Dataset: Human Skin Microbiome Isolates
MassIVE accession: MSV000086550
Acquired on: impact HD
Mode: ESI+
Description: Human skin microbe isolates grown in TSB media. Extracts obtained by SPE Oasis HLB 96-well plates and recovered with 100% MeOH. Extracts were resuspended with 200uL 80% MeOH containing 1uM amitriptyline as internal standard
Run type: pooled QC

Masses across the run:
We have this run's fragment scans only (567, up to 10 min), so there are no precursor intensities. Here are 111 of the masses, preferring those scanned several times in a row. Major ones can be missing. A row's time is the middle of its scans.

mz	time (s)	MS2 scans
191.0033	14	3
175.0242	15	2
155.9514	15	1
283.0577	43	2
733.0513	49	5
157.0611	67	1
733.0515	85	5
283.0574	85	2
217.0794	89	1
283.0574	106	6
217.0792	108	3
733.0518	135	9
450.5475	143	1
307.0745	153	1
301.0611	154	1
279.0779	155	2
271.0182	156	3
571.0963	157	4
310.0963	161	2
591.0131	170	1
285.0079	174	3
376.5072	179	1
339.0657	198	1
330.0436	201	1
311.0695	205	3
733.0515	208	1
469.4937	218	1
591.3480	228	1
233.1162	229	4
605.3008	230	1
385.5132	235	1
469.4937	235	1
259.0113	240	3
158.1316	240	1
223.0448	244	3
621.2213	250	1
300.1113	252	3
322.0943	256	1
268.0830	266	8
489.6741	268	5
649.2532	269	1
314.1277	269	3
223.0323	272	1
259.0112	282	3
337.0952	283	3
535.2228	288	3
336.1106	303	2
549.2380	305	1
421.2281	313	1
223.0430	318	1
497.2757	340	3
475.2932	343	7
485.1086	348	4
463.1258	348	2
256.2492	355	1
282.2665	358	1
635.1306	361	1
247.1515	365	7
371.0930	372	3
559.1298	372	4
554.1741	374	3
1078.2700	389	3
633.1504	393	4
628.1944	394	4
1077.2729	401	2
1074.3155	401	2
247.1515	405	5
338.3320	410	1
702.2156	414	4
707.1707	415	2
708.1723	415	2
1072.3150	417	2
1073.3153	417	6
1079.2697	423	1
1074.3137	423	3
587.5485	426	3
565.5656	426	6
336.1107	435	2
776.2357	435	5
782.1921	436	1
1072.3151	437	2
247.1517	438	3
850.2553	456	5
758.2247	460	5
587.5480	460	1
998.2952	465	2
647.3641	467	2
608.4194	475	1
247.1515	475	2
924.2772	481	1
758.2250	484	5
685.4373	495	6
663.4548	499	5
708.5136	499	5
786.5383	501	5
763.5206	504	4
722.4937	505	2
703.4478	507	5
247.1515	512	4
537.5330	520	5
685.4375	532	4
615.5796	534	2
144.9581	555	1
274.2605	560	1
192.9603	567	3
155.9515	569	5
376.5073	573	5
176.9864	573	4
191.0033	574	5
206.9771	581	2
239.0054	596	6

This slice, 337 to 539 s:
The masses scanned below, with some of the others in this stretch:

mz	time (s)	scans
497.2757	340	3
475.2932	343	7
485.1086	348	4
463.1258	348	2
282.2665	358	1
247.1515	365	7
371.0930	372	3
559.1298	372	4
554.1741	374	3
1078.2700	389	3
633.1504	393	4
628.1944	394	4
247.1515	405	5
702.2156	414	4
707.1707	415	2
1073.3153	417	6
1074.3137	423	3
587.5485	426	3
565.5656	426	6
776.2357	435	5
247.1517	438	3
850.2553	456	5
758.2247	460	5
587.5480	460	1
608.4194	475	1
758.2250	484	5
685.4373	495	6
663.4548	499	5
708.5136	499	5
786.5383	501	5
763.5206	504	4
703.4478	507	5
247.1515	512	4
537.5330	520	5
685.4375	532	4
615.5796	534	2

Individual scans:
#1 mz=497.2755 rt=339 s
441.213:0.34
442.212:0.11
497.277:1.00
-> Ion formula probably C26H34N8NaO+. This scan alone may not settle the call.

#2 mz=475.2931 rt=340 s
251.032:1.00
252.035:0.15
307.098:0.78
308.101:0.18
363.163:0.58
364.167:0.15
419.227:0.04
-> Ion formula probably C26H35N8O+. Another ion of the same compound would help confirm this. Much of the strong signal is not assigned to this ion.

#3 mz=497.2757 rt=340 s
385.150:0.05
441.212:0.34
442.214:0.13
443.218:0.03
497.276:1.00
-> Ion formula probably C26H34N8NaO+. This scan alone may not settle the call.

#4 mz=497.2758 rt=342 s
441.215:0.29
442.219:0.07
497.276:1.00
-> Ion formula probably C26H34N8NaO+. This scan alone may not settle the call.

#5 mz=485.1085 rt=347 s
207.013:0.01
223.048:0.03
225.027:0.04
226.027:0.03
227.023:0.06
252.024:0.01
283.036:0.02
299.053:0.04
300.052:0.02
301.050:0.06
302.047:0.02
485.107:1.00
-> Likely siloxane background ion. This scan alone may not settle the call.

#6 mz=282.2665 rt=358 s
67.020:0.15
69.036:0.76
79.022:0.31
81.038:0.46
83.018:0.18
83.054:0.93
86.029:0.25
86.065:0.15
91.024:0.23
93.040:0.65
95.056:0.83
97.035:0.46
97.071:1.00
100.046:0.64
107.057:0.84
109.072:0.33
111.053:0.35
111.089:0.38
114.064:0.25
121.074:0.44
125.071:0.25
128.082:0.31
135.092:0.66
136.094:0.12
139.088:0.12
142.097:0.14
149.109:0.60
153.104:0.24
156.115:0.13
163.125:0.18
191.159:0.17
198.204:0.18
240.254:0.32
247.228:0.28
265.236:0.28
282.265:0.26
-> Mass differences fit H2O + NH3 to 247.228.

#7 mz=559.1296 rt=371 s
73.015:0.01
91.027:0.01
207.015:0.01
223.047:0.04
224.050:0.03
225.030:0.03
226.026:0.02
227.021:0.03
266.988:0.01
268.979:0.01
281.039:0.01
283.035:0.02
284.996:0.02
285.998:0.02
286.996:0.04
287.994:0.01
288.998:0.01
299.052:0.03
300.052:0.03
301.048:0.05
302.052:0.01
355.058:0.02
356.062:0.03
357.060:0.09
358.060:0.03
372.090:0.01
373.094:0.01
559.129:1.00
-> Ion formula probably C26H25ClN6NaO3S+. This scan alone may not settle the call.
Chance of each structure for C26H25ClN6O3S [M+Na]+: N#CCCN(C1CCCC1)S(=O)(=O)c1ccc(Nc2ncc3c(n2)-c2ccc(Cl)cc2NC(=O)C3)cc1: 8%; [C-]#[N+]CCN(C1CCCC1)S(=O)(=O)c1ccc(Nc2ncc3c(n2)-c2ccc(Cl)cc2NC(=O)C3)cc1: 3%; other: 89%

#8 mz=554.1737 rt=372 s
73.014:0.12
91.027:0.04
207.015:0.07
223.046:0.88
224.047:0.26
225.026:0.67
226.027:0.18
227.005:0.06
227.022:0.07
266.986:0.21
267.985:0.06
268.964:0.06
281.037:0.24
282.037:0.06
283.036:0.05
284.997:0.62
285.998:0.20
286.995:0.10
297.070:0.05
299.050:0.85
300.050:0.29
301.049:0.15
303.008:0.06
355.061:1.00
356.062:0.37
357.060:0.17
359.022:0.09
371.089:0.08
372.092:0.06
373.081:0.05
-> Ion formula probably C26H29ClN7O3S+. Another ion of the same compound would help confirm this.

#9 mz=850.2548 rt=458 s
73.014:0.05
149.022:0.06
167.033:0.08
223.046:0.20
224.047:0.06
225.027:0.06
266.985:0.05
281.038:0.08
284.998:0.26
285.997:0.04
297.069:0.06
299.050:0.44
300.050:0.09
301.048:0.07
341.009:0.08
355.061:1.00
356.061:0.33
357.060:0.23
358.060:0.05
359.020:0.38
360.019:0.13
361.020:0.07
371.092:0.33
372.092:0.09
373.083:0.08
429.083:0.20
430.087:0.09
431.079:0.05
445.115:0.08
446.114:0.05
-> Ion formula probably C42H44NO18+. Another ion of the same compound would help confirm this.

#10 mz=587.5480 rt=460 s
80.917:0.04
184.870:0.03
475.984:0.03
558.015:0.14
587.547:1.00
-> Likely inorganic or metal-containing ion.

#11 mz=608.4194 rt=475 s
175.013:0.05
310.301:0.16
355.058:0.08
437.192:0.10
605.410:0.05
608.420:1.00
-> Ion formula probably C31H64NO6P2+. This scan alone may not settle the call.

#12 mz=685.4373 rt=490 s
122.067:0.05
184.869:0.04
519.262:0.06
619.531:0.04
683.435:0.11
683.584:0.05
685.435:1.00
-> Composition C42H63NaO4P+; not identified further. Another ion of the same compound would help confirm this.

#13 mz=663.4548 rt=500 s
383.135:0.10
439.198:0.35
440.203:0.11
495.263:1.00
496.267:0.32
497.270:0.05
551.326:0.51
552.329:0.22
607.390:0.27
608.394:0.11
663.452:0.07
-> Composition C42H64O4P+; not identified further. This scan alone may not settle the call.

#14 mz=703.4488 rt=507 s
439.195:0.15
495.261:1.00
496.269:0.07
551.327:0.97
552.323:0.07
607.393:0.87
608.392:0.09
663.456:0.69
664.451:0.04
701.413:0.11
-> Ion formula probably C42H65NaO5P+.

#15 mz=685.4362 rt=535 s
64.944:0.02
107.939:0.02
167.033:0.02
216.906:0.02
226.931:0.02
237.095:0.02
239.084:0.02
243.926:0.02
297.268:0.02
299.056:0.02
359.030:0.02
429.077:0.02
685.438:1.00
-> Composition C42H63NaO4P+; not identified further. Another ion of the same compound would help confirm this.

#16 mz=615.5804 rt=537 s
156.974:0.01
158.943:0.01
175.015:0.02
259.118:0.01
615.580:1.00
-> Ion formula probably C38H76N2NaO2+. This scan alone may not settle the call.

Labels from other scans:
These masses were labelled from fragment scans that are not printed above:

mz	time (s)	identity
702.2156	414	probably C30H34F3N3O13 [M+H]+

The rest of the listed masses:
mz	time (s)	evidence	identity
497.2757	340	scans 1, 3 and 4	tentatively C26H34N8NaO+
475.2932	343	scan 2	tentatively C26H35N8O+ (the spectrum may be mixed)
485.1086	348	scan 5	probably a siloxane background ion
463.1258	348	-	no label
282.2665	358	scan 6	no label
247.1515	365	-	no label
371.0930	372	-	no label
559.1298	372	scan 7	tentatively C26H25ClN6NaO3S+
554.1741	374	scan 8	tentatively C26H29ClN7O3S+
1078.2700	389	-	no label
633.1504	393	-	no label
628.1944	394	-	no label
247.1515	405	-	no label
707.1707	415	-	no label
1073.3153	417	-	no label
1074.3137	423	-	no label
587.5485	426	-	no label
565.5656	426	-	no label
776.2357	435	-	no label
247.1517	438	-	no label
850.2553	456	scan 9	tentatively C42H44NO18+
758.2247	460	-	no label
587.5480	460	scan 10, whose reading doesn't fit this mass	no label
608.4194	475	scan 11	tentatively C31H64NO6P2+
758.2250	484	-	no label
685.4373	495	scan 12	probably C42H63NaO4P+
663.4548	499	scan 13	probably C42H64O4P+
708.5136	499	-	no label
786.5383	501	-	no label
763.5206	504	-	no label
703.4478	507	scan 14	tentatively C42H65NaO5P+
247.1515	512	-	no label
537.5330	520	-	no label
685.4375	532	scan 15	probably C42H63NaO4P+
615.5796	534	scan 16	tentatively C38H76N2NaO2+